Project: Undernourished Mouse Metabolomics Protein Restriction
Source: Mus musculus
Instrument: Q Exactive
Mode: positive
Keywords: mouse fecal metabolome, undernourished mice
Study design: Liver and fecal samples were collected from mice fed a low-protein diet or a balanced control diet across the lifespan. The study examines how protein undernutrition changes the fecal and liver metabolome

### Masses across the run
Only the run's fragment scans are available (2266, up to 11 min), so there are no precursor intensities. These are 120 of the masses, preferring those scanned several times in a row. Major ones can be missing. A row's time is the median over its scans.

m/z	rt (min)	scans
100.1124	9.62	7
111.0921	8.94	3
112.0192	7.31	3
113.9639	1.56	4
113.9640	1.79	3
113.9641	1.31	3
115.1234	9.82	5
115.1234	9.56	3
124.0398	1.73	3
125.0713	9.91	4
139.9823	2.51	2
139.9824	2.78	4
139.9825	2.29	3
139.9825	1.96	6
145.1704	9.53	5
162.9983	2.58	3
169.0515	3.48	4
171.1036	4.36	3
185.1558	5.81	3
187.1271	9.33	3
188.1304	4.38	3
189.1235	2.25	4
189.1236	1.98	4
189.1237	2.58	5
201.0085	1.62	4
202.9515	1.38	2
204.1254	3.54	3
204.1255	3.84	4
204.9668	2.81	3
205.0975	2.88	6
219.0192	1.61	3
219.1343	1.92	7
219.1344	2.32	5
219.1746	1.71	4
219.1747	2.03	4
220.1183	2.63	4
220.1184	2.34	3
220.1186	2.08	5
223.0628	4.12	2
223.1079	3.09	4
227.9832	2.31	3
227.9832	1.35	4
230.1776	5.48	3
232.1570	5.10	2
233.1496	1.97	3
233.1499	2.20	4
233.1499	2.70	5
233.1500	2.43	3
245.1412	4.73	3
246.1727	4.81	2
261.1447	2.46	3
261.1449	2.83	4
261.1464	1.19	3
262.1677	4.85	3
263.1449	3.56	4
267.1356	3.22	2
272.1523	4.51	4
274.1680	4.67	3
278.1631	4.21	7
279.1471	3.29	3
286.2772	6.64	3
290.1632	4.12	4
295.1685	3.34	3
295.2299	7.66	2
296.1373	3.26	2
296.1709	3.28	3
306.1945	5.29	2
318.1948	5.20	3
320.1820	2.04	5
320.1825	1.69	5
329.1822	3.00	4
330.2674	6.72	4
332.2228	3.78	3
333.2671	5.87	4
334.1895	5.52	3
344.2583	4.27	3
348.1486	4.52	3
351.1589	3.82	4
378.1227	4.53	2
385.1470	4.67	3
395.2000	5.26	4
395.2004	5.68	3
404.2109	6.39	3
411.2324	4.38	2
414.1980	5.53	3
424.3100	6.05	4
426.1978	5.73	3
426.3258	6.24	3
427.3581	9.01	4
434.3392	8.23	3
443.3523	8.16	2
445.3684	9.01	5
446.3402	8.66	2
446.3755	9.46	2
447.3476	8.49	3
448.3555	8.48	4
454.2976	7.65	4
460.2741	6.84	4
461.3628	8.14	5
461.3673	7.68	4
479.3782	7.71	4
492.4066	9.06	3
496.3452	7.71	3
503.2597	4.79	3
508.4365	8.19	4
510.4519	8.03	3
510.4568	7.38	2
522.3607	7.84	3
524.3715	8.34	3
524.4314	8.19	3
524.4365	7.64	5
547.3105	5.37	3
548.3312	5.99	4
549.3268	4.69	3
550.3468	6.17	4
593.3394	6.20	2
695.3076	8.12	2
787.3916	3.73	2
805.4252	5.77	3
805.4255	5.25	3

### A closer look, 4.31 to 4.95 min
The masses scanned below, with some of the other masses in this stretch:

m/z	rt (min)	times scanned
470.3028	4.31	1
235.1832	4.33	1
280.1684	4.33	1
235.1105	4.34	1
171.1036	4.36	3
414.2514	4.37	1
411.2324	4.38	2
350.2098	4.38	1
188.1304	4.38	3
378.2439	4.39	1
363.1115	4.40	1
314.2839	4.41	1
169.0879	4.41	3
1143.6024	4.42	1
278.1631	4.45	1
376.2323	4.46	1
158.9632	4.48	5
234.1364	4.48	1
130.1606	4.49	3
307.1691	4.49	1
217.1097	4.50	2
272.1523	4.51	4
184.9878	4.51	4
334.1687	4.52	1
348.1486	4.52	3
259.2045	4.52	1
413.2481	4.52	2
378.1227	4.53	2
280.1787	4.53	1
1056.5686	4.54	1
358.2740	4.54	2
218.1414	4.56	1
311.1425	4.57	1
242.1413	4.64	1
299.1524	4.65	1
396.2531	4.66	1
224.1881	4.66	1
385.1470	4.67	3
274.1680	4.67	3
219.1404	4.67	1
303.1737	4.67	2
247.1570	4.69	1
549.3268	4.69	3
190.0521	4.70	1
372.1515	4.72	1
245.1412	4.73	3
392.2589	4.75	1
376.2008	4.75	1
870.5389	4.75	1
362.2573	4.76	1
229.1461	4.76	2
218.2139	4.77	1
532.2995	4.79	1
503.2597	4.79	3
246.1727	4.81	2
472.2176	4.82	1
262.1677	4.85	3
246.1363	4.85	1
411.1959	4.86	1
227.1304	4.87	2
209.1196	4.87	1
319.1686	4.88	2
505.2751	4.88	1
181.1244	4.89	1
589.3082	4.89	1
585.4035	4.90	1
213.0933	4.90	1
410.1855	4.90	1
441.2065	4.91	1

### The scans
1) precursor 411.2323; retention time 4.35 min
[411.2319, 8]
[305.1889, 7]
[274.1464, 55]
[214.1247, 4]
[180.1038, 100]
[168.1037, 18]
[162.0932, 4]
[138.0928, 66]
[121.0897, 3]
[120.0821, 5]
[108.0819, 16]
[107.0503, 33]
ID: Ion C24H31N2O4+, likely [M+H]+ of C24H30N2O4; structure open. A better scan would help confirm this. (p = 0.81).
Assigned peaks:
m/z 107.0503 C7H7O+
m/z 108.0819 C7H10N+
m/z 120.0821 C8H10N+
m/z 138.0928 C8H12NO+
m/z 168.1037 C9H14NO2+
m/z 180.1038 C10H14NO2+
m/z 274.1464 C16H20NO3+ (loss of C8H11NO)
m/z 411.2319 C24H31N2O4+ (precursor)

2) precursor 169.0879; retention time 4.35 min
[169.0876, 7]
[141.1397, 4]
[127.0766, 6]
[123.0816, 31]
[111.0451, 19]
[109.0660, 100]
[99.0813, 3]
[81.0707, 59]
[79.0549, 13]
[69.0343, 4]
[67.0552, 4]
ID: Ion C9H13O3+, likely [M+H]+ of C9H12O3; structure open. A better scan would help confirm this. (p = 0.77).
Ranked candidates for C9H12O3 [M+H]+:
3-methyl-2-(3-oxobutyl)-2H-furan-5-one, CC(=O)CCC1OC(=O)C=C1C: 24%
3,5-dimethyl-5-(2-oxopropyl)furan-2-one, CC(=O)CC1(C)C=C(C)C(=O)O1: 13%
CC(=O)CCC1=C(C)COC1=O (in silico): 4%
none of these: 59%
Assigned peaks:
m/z 79.0549 C6H7+ (loss of C3H6O3)
m/z 81.0707 C6H9+ (loss of C3H4O3)
m/z 109.0660 C7H9O+ (loss of C2H4O2)
m/z 111.0451 C6H7O2+ (loss of C3H6O)
m/z 123.0816 C8H11O+ (loss of CH2O2)
m/z 127.0766 C7H11O2+ (loss of C2H2O)
m/z 169.0876 C9H13O3+ (precursor)

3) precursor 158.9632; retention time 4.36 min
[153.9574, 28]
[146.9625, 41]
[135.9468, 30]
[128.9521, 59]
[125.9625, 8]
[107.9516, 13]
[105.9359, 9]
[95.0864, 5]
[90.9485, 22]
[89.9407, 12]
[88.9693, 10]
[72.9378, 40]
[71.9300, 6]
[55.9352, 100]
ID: Reads as salt cluster ion. (p = 0.80)

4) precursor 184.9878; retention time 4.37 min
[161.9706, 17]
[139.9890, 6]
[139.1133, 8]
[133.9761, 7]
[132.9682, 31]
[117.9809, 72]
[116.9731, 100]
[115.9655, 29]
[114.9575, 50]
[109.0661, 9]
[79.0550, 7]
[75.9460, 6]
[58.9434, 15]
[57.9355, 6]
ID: Reads as inorganic or metal-containing ion. (p = 0.80)

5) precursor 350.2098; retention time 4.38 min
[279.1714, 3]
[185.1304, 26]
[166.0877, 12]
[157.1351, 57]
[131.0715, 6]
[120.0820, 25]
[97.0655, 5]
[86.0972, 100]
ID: [M+H]+ of C18H27N3O4; a weak lead is Ala-Leu-Phe, CC(C)CC(NC(=O)C(C)N)C(=O)NC(Cc1ccccc1)C(=O)O or something close to it. (p = 0.52). Likely class: Polypeptides. A better scan would help confirm this.
Ranked candidates for C18H27N3O4 [M+H]+:
Ala-Leu-Phe, CC(C)CC(NC(=O)C(C)N)C(=O)NC(Cc1ccccc1)C(=O)O: 36%
Ala-Ile-Phe, CCC(C)C(NC(=O)C(C)N)C(=O)NC(Cc1ccccc1)C(=O)O: 4%
Ala-Phe-Leu, CC(C)CC(NC(=O)C(Cc1ccccc1)NC(=O)C(C)N)C(=O)O: 3%
none of these: 57%
Assigned peaks:
m/z 86.0972 C5H12N+
m/z 97.0655 C6H9O+
m/z 120.0820 C8H10N+
m/z 131.0715 C6H11O3+
m/z 157.1351 C8H17N2O+ (loss of C10H11NO3)
m/z 166.0877 C9H12NO2+ (loss of C9H16N2O2)
m/z 185.1304 C9H17N2O2+ (loss of C9H11NO2)

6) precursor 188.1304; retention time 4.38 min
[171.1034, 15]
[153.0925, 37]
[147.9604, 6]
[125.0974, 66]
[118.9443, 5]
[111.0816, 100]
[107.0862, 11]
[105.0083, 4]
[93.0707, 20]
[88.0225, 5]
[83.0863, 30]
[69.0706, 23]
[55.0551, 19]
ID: Ion formula probably C9H18NO3+. A better scan would help confirm this. (p = 0.67).
Assigned peaks:
m/z 55.0551 C4H7+ (loss of C5H11NO3)
m/z 69.0706 C5H9+ (loss of C4H9NO3)
m/z 83.0863 C6H11+ (loss of C3H7NO3)
m/z 93.0707 C7H9+
m/z 107.0862 C8H11+
m/z 111.0816 C7H11O+ (loss of C2H7NO2)
m/z 125.0974 C8H13O+ (loss of CH5NO2)
m/z 153.0925 C9H13O2+ (loss of H2O + NH3)
m/z 171.1034 C9H15O3+ (loss of NH3)

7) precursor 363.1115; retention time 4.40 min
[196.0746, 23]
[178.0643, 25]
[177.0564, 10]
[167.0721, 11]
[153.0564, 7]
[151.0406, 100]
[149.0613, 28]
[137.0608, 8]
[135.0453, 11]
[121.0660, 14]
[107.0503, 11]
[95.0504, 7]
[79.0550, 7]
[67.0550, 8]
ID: Ion C18H19O8+, likely [M+H]+ of C18H18O8; structure open. (p = 0.86).
Ranked candidates for C18H18O8 [M+H]+:
COc1cc(C(=O)C(CO)Oc2ccc(C(=O)O)cc2OC)ccc1O (in silico): 18%
none of these: 82%
Assigned peaks:
m/z 67.0550 C5H7+
m/z 79.0550 C6H7+
m/z 95.0504 C6H7O+
m/z 107.0503 C7H7O+
m/z 121.0660 C8H9O+
m/z 135.0453 C8H7O2+
m/z 137.0608 C8H9O2+
m/z 149.0613 C9H9O2+
m/z 151.0406 C8H7O3+
m/z 153.0564 C8H9O3+
m/z 167.0721 C9H11O3+ (loss of C9H8O5)
m/z 177.0564 C10H9O3+ (loss of C8H10O5)

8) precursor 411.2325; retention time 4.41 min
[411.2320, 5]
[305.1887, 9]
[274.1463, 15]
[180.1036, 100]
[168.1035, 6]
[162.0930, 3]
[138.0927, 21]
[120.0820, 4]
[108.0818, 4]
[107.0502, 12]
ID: Ion C24H31N2O4+, likely [M+H]+ of C24H30N2O4; structure open. A better scan would help confirm this. (p = 0.80).
Assigned peaks:
m/z 107.0502 C7H7O+
m/z 108.0818 C7H10N+
m/z 120.0820 C8H10N+
m/z 138.0927 C8H12NO+
m/z 168.1035 C9H14NO2+
m/z 180.1036 C10H14NO2+
m/z 274.1463 C16H20NO3+ (loss of C8H11NO)
m/z 411.2320 C24H31N2O4+ (precursor)

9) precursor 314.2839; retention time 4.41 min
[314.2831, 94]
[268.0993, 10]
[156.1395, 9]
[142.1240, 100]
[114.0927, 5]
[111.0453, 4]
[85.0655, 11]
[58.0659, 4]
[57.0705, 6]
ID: Ion C17H36N3O2+, likely [M+H]+ of C17H35N3O2; structure open. A better scan would help confirm this. (p = 0.77).
Assigned peaks:
m/z 57.0705 C4H9+
m/z 58.0659 C3H8N+
m/z 85.0655 C5H9O+
m/z 111.0453 C6H7O2+
m/z 114.0927 C6H12NO+
m/z 142.1240 C8H16NO+ (loss of C9H20N2O)
m/z 156.1395 C9H18NO+ (loss of C8H18N2O)
m/z 314.2831 C17H36N3O2+ (precursor)

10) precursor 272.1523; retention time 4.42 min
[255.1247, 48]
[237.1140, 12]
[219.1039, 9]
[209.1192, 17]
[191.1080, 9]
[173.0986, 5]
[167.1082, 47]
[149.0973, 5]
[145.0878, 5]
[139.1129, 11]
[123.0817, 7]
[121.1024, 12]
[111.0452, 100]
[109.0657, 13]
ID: Ion formula probably C13H22NO5+. A better scan would help confirm this. (p = 0.69).
Assigned peaks:
m/z 109.0657 C7H9O+ (loss of C6H13NO4)
m/z 111.0452 C6H7O2+ (loss of C7H15NO3)
m/z 121.1024 C9H13+ (loss of C4H9NO5)
m/z 123.0817 C8H11O+ (loss of C5H11NO4)
m/z 139.1129 C9H15O+ (loss of C4H7NO4)
m/z 145.0878 C7H13O3+ (loss of C6H9NO2)
m/z 149.0973 C10H13O+ (loss of C3H9NO4)
m/z 167.1082 C10H15O2+ (loss of C3H7NO3)
m/z 173.0986 C12H13O+
m/z 191.1080 C12H15O2+
m/z 209.1192 C12H17O3+ (loss of CH5NO2)
m/z 219.1039 C13H15O3+ (loss of 2 H2O + NH3)
m/z 237.1140 C13H17O4+ (loss of H2O + NH3)
m/z 255.1247 C13H19O5+ (loss of NH3)

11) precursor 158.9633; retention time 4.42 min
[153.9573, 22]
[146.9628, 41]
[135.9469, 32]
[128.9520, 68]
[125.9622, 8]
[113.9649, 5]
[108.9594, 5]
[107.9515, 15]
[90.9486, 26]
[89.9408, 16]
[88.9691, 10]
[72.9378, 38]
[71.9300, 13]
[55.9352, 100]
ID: Reads as salt cluster ion. (p = 0.80)

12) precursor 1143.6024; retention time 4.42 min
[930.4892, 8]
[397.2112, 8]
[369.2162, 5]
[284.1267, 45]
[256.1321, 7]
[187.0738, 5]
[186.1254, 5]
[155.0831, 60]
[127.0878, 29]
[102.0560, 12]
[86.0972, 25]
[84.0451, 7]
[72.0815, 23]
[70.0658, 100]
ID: Low-mass fragments fit 102.0560 C4H8NO2+, 86.0972 C5H12N+, 84.0451 C4H6NO+, 72.0815 C4H10N+, 70.0658 C4H8N+.

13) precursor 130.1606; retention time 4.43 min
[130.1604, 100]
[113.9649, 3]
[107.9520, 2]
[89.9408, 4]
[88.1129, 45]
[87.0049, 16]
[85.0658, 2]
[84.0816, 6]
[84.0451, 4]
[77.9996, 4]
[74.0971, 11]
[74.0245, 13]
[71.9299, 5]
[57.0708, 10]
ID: Ion formula C8H20N+; adduct and structure open. (p = 0.97). Likely class: Organonitrogen compounds. A better scan would help confirm this.
Assigned peaks:
m/z 57.0708 C4H9+ (loss of C4H11N)
m/z 74.0971 C4H12N+ (loss of C4H8)
m/z 88.1129 C5H14N+ (loss of C3H6)
m/z 130.1604 C8H20N+ (precursor)

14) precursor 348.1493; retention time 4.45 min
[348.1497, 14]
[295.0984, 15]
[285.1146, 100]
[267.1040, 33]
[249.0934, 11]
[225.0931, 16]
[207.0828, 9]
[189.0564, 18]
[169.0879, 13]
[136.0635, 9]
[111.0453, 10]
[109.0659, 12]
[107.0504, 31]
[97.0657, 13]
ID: Ion C18H22NO6+, likely [M+NH4]+ of C18H18O6; structure open. A better scan would help confirm this. (p = 0.77).
Ranked candidates for C18H18O6 [M+NH4]+:
2,2-bis[(2-hydroxyphenyl)methyl]butanedioic acid, O=C(O)CC(Cc1ccccc1O)(Cc1ccccc1O)C(=O)O: 5%
2,2-bis(3-hydroxyphenyl)hexanedioic acid, O=C(O)CCCC(C(=O)O)(c1cccc(O)c1)c1cccc(O)c1: 4%
O=C(O)CCc1ccc(O)c(-c2cc(CCC(=O)O)ccc2O)c1: 3%
none of these: 88%
Assigned peaks:
m/z 97.0657 C6H9O+
m/z 107.0504 C7H7O+
m/z 109.0659 C7H9O+
m/z 111.0453 C6H7O2+
m/z 169.0879 C9H13O3+ (loss of C9H9NO3)
m/z 189.0564 C11H9O3+ (loss of C7H13NO3)
m/z 207.0828 C15H11O+
m/z 225.0931 C15H13O2+ (loss of C3H9NO4)
m/z 249.0934 C17H13O2+
m/z 267.1040 C17H15O3+
m/z 285.1146 C17H17O4+ (loss of CH5NO2)
m/z 295.0984 C18H15O4+ (loss of 2 H2O + NH3)

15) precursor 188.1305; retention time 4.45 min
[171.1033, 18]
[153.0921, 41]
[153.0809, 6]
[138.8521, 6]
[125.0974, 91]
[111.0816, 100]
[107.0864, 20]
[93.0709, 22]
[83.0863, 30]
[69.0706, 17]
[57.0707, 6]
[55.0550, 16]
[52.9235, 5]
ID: Ion formula probably C9H18NO3+. A better scan would help confirm this. (p = 0.53).
Assigned peaks:
m/z 55.0550 C4H7+ (loss of C5H11NO3)
m/z 57.0707 C4H9+ (loss of C5H9NO3)
m/z 69.0706 C5H9+ (loss of C4H9NO3)
m/z 83.0863 C6H11+ (loss of C3H7NO3)
m/z 93.0709 C7H9+
m/z 107.0864 C8H11+
m/z 111.0816 C7H11O+ (loss of C2H7NO2)
m/z 125.0974 C8H13O+ (loss of CH5NO2)
m/z 153.0921 C9H13O2+ (loss of H2O + NH3)
m/z 171.1033 C9H15O3+ (loss of NH3)

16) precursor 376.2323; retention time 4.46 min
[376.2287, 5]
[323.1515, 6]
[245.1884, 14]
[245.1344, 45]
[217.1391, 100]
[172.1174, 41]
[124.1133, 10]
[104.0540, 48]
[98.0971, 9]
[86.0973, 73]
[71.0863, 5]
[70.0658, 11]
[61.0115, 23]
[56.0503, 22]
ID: Ion formula probably C17H34N3O4S+. A better scan would help confirm this. (p = 0.78).
Assigned peaks:
m/z 56.0503 C3H6N+
m/z 61.0115 C2H5S+
m/z 70.0658 C4H8N+
m/z 71.0863 C5H11+
m/z 86.0973 C5H12N+
m/z 98.0971 C6H12N+
m/z 104.0540 C4H10NS+
m/z 124.1133 C8H14N+
m/z 172.1174 C9H18NS+
m/z 217.1391 C10H21N2OS+ (loss of C7H13NO3)
m/z 245.1884 C12H25N2O3+ (loss of C5H9NOS)
m/z 376.2287 C17H34N3O4S+ (precursor)

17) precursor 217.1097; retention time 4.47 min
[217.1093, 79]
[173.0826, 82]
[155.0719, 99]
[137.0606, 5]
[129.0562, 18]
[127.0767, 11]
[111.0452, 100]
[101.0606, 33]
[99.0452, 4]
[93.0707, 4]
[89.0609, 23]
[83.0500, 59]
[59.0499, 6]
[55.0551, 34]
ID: Ion C10H17O5+, likely [M+H]+ of C10H16O5; structure open. A better scan would help confirm this. (p = 0.72).
Ranked candidates for C10H16O5 [M+H]+:
Lactone G (AA-DEG), O=C1CCCCC(=O)OCCOCCO1: 45%
none of these: 55%
Assigned peaks:
m/z 55.0551 C4H7+ (loss of C6H10O5)
m/z 59.0499 C3H7O+ (loss of C7H10O4)
m/z 83.0500 C5H7O+ (loss of C5H10O4)
m/z 89.0609 C4H9O2+ (loss of C6H8O3)
m/z 93.0707 C7H9+ (loss of C3H8O5)
m/z 99.0452 C5H7O2+ (loss of C5H10O3)
m/z 101.0606 C5H9O2+ (loss of C5H8O3)
m/z 111.0452 C6H7O2+ (loss of C4H10O3)
m/z 127.0767 C7H11O2+ (loss of C3H6O3)
m/z 129.0562 C6H9O3+ (loss of C4H8O2)
m/z 137.0606 C8H9O2+
m/z 155.0719 C8H11O3+ (loss of C2H6O2)
m/z 173.0826 C8H13O4+ (loss of C2H4O)
m/z 217.1093 C10H17O5+ (precursor)

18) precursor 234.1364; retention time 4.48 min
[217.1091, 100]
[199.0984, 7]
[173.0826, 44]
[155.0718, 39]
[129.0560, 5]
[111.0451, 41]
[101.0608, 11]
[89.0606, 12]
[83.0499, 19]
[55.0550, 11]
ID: Comes out with scan 17, and together they fit one molecule, C10H16O5, as [M+H]+ there and [M+NH4]+ here. [M+NH4]+ of C10H16O5; best candidate, uncertain: Lactone G (AA-DEG), O=C1CCCCC(=O)OCCOCCO1. A better scan would help confirm this. (p = 0.66).
Ranked candidates for C10H16O5 [M+NH4]+:
Lactone G (AA-DEG), O=C1CCCCC(=O)OCCOCCO1: 66%
none of these: 34%
Assigned peaks:
m/z 55.0550 C4H7+ (loss of C6H13NO5)
m/z 83.0499 C5H7O+ (loss of C5H13NO4)
m/z 89.0606 C4H9O2+ (loss of C6H11NO3)
m/z 101.0608 C5H9O2+ (loss of C5H11NO3)
m/z 111.0451 C6H7O2+
m/z 129.0560 C6H9O3+ (loss of C4H11NO2)
m/z 155.0718 C8H11O3+
m/z 173.0826 C8H13O4+ (loss of C2H7NO)
m/z 199.0984 C10H15O4+ (loss of H2O + NH3)
m/z 217.1091 C10H17O5+ (loss of NH3)

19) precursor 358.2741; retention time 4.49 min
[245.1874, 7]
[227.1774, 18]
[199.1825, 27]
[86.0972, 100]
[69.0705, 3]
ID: Ion C18H36N3O4+, likely [M+H]+ of C18H35N3O4; structure open. (p = 0.98).
Ranked candidates for C18H35N3O4 [M+H]+:
Leu-leu-leu, CC(C)CC(N)C(=O)NC(CC(C)C)C(=O)NC(CC(C)C)C(=O)O: 15%
Ile-Ile-Ile, CCC(C)C(N)C(=O)NC(C(=O)NC(C(=O)O)C(C)CC)C(C)CC: 4%
none of these: 81%
Assigned peaks:
m/z 86.0972 C5H12N+
m/z 199.1825 C11H23N2O+ (loss of C7H13NO3)
m/z 227.1774 C12H23N2O2+ (loss of C6H13NO2)
m/z 245.1874 C12H25N2O3+ (loss of C6H11NO)

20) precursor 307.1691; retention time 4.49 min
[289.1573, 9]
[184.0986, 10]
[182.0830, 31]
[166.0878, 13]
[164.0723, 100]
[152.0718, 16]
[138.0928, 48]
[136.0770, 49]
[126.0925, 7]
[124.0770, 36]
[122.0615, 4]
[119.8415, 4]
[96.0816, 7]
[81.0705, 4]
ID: Ion formula probably C16H23N2O4+. A better scan would help confirm this. (p = 0.67).
Assigned peaks:
m/z 81.0705 C6H9+
m/z 96.0816 C6H10N+
m/z 122.0615 C7H8NO+ (loss of C9H15NO3)
m/z 124.0770 C7H10NO+ (loss of C9H13NO3)
m/z 126.0925 C7H12NO+ (loss of C9H11NO3)
m/z 136.0770 C8H10NO+ (loss of C8H13NO3)
m/z 138.0928 C8H12NO+ (loss of C8H11NO3)
m/z 152.0718 C8H10NO2+ (loss of C8H13NO2)
m/z 164.0723 C9H10NO2+ (loss of C7H13NO2)
m/z 166.0878 C9H12NO2+ (loss of C7H11NO2)
m/z 182.0830 C9H12NO3+ (loss of C7H11NO)
m/z 184.0986 C9H14NO3+ (loss of C7H9NO)
m/z 289.1573 C16H21N2O3+ (loss of H2O)

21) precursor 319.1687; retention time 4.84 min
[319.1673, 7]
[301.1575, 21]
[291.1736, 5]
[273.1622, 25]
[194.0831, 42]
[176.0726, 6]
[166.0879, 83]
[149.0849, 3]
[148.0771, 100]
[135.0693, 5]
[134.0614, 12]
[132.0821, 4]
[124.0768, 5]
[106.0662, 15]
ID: Ion C17H23N2O4+, likely [M+H]+ of C17H22N2O4; structure open. A better scan would help confirm this. (p = 0.76).
Assigned peaks:
m/z 106.0662 C7H8N+
m/z 124.0768 C7H10NO+ (loss of C10H13NO3)
m/z 132.0821 C9H10N+ (loss of C8H13NO4)
m/z 134.0614 C8H8NO+ (loss of C9H15NO3)
m/z 148.0771 C9H10NO+ (loss of C8H13NO3)
m/z 166.0879 C9H12NO2+ (loss of C8H11NO2)
m/z 176.0726 C10H10NO2+ (loss of C7H13NO2)
m/z 194.0831 C10H12NO3+ (loss of C7H11NO)
m/z 273.1622 C16H21N2O2+ (loss of CH2O2)
m/z 291.1736 C16H23N2O3+ (loss of CO)
m/z 301.1575 C17H21N2O3+ (loss of H2O)
m/z 319.1673 C17H23N2O4+ (precursor)

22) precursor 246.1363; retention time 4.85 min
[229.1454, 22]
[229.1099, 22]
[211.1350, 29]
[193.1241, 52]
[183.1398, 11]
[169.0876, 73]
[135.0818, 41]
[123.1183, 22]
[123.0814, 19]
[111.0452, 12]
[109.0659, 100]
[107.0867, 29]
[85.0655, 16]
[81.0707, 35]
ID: Ion C11H20NO5+, likely [M+NH4]+ of C11H16O5; structure open. A better scan would help confirm this. (p = 0.72).
Assigned peaks:
m/z 81.0707 C6H9+ (loss of C5H11NO5)
m/z 85.0655 C5H9O+ (loss of C6H11NO4)
m/z 107.0867 C8H11+ (loss of C3H9NO5)
m/z 109.0659 C7H9O+ (loss of C4H11NO4)
m/z 111.0452 C6H7O2+ (loss of C5H13NO3)
m/z 123.0814 C8H11O+ (loss of C3H9NO4)
m/z 123.1183 C9H15+ (loss of C2H5NO5)
m/z 135.0818 C9H11O+
m/z 169.0876 C9H13O3+ (loss of C2H7NO2)
m/z 229.1099 C11H17O5+ (loss of NH3)

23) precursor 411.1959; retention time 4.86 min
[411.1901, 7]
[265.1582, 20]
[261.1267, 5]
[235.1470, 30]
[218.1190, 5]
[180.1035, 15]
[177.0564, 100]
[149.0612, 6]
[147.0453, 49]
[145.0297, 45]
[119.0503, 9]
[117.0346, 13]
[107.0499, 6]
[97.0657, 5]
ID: Ion C23H27N2O5+, likely [M+H]+ of C23H26N2O5; structure open. A better scan would help confirm this. (p = 0.70).
Ranked candidates for C23H26N2O5 [M+H]+:
COc1cc(C=CC(=O)NCCCCNC(=O)C=Cc2ccc(O)cc2)ccc1O: 10%
Coumaroyl feruloylputrescine, COc1cc(C=CC(=O)N(CCCCN)C(=O)C=Cc2ccc(O)cc2)ccc1O: 5%
none of these: 85%
Assigned peaks:
m/z 97.0657 C6H9O+
m/z 107.0499 C7H7O+
m/z 117.0346 C8H5O+
m/z 119.0503 C8H7O+
m/z 145.0297 C9H5O2+
m/z 147.0453 C9H7O2+
m/z 149.0612 C9H9O2+
m/z 177.0564 C10H9O3+
m/z 180.1035 C10H14NO2+
m/z 218.1190 C13H16NO2+ (loss of C10H11NO3)
m/z 411.1901 C23H27N2O5+ (precursor)

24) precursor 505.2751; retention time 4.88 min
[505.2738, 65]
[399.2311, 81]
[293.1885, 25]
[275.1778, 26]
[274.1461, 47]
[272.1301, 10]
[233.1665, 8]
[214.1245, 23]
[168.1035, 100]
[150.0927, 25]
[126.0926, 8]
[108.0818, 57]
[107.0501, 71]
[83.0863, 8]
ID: Ion formula probably C30H37N2O5+. A better scan would help confirm this. (p = 0.74).
Assigned peaks:
m/z 83.0863 C6H11+
m/z 107.0501 C7H7O+
m/z 108.0818 C7H10N+
m/z 126.0926 C7H12NO+
m/z 150.0927 C9H12NO+
m/z 168.1035 C9H14NO2+
m/z 214.1245 C14H16NO+
m/z 233.1665 C14H21N2O+
m/z 272.1301 C16H18NO3+
m/z 274.1461 C16H20NO3+
m/z 505.2738 C30H37N2O5+ (precursor)

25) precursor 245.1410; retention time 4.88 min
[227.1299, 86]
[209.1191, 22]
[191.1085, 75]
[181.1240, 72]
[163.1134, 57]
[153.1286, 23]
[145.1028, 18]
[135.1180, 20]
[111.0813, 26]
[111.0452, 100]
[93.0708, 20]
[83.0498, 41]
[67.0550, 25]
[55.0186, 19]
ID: Ion formula C12H21O5+; adduct and structure open. A better scan would help confirm this. (p = 0.90).
Assigned peaks:
m/z 55.0186 C3H3O+ (loss of C9H18O4)
m/z 67.0550 C5H7+ (loss of C7H14O5)
m/z 83.0498 C5H7O+ (loss of C7H14O4)
m/z 93.0708 C7H9+ (loss of C5H12O5)
m/z 111.0452 C6H7O2+ (loss of C6H14O3)
m/z 111.0813 C7H11O+ (loss of C5H10O4)
m/z 135.1180 C10H15+ (loss of C2H6O5)
m/z 145.1028 C11H13+
m/z 153.1286 C10H17O+ (loss of C2H4O4)
m/z 163.1134 C11H15O+
m/z 181.1240 C11H17O2+ (loss of CH2O2 + H2O)
m/z 191.1085 C12H15O2+ (loss of 3 H2O)
m/z 209.1191 C12H17O3+ (loss of 2 H2O)
m/z 227.1299 C12H19O4+ (loss of H2O)

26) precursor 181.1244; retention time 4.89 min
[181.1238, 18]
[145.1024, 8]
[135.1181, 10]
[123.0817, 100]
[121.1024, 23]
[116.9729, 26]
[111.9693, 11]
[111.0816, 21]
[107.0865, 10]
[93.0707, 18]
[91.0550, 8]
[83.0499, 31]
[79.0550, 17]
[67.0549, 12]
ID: Ion formula probably C11H17O2+. A better scan would help confirm this. (p = 0.68).
Assigned peaks:
m/z 67.0549 C5H7+ (loss of C6H10O2)
m/z 79.0550 C6H7+ (loss of C5H10O2)
m/z 83.0499 C5H7O+ (loss of C6H10O)
m/z 91.0550 C7H7+ (loss of C4H10O2)
m/z 93.0707 C7H9+ (loss of C4H8O2)
m/z 107.0865 C8H11+ (loss of C3H6O2)
m/z 111.0816 C7H11O+ (loss of C4H6O)
m/z 121.1024 C9H13+ (loss of C2H4O2)
m/z 123.0817 C8H11O+ (loss of C3H6O)
m/z 135.1181 C10H15+ (loss of CH2O2)
m/z 145.1024 C11H13+ (loss of 2 H2O)
m/z 181.1238 C11H17O2+ (precursor)

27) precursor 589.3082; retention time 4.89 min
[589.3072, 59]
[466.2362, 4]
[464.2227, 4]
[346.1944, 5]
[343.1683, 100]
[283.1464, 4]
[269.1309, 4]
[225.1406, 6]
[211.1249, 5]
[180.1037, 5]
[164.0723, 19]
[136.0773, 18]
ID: [M+H]+ of C33H40N4O6; best candidate, uncertain: C=CC1=C(C)C(CC2=NC(=Cc3[nH]c(CC4NC(=O)C(C)=C4CC)c(C)c3CCC(=O)O)C(CCC(=O)O)=C2C)NC1=O. (p = 0.64). Likely class: Tetrapyrroles and derivatives.
Ranked candidates for C33H40N4O6 [M+H]+:
C=CC1=C(C)C(CC2=NC(=Cc3[nH]c(CC4NC(=O)C(C)=C4CC)c(C)c3CCC(=O)O)C(CCC(=O)O)=C2C)NC1=O: 64%
none of these: 36%
Assigned peaks:
m/z 136.0773 C8H10NO+
m/z 164.0723 C9H10NO2+
m/z 180.1037 C10H14NO2+
m/z 211.1249 C14H15N2+
m/z 225.1406 C15H17N2+
m/z 589.3072 C33H41N4O6+ (precursor)

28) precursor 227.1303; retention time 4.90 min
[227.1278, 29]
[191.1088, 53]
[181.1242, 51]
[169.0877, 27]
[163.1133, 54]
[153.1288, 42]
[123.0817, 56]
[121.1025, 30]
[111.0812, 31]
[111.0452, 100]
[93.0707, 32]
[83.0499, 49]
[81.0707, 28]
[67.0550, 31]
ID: Ion C12H19O4+, likely [M+H]+ of C12H18O4; structure open. A better scan would help confirm this. (p = 0.81).
Assigned peaks:
m/z 67.0550 C5H7+ (loss of C7H12O4)
m/z 81.0707 C6H9+ (loss of C6H10O4)
m/z 83.0499 C5H7O+ (loss of C7H12O3)
m/z 93.0707 C7H9+ (loss of C5H10O4)
m/z 111.0452 C6H7O2+ (loss of C6H12O2)
m/z 111.0812 C7H11O+ (loss of C5H8O3)
m/z 121.1025 C9H13+ (loss of C3H6O4)
m/z 123.0817 C8H11O+ (loss of C4H8O3)
m/z 153.1288 C10H17O+ (loss of C2H2O3)
m/z 163.1133 C11H15O+ (loss of CH2O2 + H2O)
m/z 169.0877 C9H13O3+ (loss of C3H6O)
m/z 181.1242 C11H17O2+ (loss of CH2O2)
m/z 191.1088 C12H15O2+ (loss of 2 H2O)
m/z 227.1278 C12H19O4+ (precursor)

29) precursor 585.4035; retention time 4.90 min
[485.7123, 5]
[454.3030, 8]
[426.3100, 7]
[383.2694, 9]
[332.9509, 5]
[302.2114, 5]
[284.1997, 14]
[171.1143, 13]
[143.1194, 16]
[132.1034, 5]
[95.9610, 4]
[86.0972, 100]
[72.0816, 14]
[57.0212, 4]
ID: Ion C28H53N6O7+, likely [M+H]+ of C28H52N6O7; structure open. A better scan would help confirm this. (p = 0.88).
Assigned peaks:
m/z 72.0816 C4H10N+
m/z 86.0972 C5H12N+
m/z 132.1034 C6H14NO2+
m/z 143.1194 C7H15N2O+
m/z 171.1143 C8H15N2O2+
m/z 383.2694 C19H35N4O4+

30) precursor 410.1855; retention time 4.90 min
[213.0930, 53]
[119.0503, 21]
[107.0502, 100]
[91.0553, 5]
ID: Ion C20H28NO8+, likely [M+NH4]+ of C20H24O8; structure open. A better scan would help confirm this. (p = 0.83).
Assigned peaks:
m/z 91.0553 C7H7+
m/z 107.0502 C7H7O+
m/z 119.0503 C8H7O+
m/z 213.0930 C14H13O2+ (loss of C6H15NO6)

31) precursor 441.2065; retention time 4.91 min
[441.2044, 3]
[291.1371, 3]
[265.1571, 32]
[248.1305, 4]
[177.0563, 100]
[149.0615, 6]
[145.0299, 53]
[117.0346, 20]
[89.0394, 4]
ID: Likely Diferuloyl putrescine, COc1cc(C=CC(=O)NCCCCNC(=O)C=Cc2ccc(O)c(OC)c2)ccc1O (C24H28N2O6, [M+H]+). (p = 0.77). Likely class: Cinnamic acids and derivatives. A better scan would help confirm this.
Ranked candidates for C24H28N2O6 [M+H]+:
Diferuloyl putrescine, COc1cc(C=CC(=O)NCCCCNC(=O)C=Cc2ccc(O)c(OC)c2)ccc1O: 77%
none of these: 23%
Assigned peaks:
m/z 117.0346 C8H5O+
m/z 145.0299 C9H5O2+
m/z 149.0615 C9H9O2+ (*C=Cc1ccc(O)c(OC)c1)
m/z 177.0563 C10H9O3+ feruloyl acylium
m/z 441.2044 C24H29N2O6+ (precursor)

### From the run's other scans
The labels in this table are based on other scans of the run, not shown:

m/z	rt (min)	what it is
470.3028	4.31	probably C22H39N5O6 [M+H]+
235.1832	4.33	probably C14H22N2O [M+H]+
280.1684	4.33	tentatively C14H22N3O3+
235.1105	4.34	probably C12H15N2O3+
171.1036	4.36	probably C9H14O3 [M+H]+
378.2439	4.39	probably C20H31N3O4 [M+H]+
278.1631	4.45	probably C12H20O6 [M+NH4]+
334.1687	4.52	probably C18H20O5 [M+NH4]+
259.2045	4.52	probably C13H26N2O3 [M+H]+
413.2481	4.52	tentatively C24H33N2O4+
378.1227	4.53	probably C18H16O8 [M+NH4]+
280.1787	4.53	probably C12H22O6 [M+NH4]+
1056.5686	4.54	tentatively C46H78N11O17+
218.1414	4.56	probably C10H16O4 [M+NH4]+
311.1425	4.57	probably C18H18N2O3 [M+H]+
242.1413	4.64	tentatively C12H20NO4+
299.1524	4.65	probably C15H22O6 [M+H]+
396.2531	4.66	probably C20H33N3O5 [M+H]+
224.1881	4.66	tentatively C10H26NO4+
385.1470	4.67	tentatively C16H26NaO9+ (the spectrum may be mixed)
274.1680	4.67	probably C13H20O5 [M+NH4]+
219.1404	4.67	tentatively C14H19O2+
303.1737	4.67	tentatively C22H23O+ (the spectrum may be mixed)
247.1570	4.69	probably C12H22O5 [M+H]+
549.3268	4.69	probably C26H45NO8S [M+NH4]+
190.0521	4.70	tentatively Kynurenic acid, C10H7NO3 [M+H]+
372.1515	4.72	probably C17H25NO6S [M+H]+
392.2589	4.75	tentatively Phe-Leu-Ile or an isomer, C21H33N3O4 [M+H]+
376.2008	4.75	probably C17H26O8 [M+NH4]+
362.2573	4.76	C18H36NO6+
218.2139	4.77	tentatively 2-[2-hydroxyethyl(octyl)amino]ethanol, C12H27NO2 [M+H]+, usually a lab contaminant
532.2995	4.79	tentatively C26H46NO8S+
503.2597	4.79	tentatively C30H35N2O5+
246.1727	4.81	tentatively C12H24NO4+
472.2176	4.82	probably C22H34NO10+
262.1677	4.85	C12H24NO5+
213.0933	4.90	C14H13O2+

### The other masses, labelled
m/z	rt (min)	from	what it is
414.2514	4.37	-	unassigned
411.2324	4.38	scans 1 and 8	probably C24H30N2O4 [M+H]+
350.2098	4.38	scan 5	tentatively Ala-Leu-Phe or an isomer, C18H27N3O4 [M+H]+
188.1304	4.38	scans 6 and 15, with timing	probably [M+NH4]+ of the molecule that gives 171.1036 (C9H14O3)
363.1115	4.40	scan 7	probably C18H18O8 [M+H]+
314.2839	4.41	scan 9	probably C17H35N3O2 [M+H]+
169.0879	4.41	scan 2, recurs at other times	probably C9H12O3 [M+H]+ (perhaps background, or a peak's tail)
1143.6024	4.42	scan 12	unassigned
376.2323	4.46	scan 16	tentatively C17H34N3O4S+
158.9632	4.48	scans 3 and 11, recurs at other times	probably a salt cluster ion (perhaps background, or a peak's tail)
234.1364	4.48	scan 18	tentatively Lactone G (AA-DEG), C10H16O5 [M+NH4]+, usually a lab contaminant
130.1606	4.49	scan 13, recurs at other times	probably C8H20N+ (perhaps background, or a peak's tail)
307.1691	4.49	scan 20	tentatively C16H23N2O4+
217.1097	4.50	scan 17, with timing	probably [M+H]+ of the molecule that gives 234.1364 (tentatively Lactone G (AA-DEG)), usually a lab contaminant
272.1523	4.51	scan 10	tentatively C13H22NO5+
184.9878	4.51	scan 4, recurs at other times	probably an inorganic or metal-containing ion (perhaps background, or a peak's tail)
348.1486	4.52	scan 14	probably C18H18O6 [M+NH4]+
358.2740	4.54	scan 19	probably C18H35N3O4 [M+H]+
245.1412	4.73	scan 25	probably C12H21O5+
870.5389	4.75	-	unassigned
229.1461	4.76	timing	probably [M+H-H2O]+ of the molecule that gives 247.1570 (C12H22O5)
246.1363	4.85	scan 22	probably C11H16O5 [M+NH4]+
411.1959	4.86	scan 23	probably C23H26N2O5 [M+H]+
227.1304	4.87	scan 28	probably C12H18O4 [M+H]+
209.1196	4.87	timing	probably [M+H-H2O]+ of the molecule that gives 227.1304 (C12H18O4)
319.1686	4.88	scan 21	probably C17H22N2O4 [M+H]+
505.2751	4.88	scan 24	tentatively C30H37N2O5+
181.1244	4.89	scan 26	tentatively C11H17O2+
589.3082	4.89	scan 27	tentatively C=CC1=C(C)C(CC2=NC(=Cc3[nH]c(CC4NC(=O)C(C)=C4CC)c(C)c3CCC(=O)O)C(CCC(=O)O)=C2C)NC1=O, C33H40N4O6 [M+H]+
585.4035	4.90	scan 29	probably C28H52N6O7 [M+H]+
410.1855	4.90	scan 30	probably C20H24O8 [M+NH4]+
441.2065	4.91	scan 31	likely Diferuloyl putrescine, C24H28N2O6 [M+H]+

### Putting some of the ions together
- At 4.36 min, 2 masses probably come from one molecule, C9H14O3: 171.1036 [M+H]+ and 188.1304 [M+NH4]+.
- At 4.48 min, 2 masses probably come from one molecule, tentatively Lactone G (AA-DEG) (C10H16O5), usually a lab contaminant: 234.1364 [M+NH4]+ and 217.1097 [M+H]+.
- At 4.69 min, 2 masses probably come from one molecule, C12H22O5: 247.1570 [M+H]+ and 229.1461 [M+H-H2O]+.
- At 4.87 min, 2 masses probably come from one molecule, C12H18O4: 227.1304 [M+H]+ and 209.1196 [M+H-H2O]+.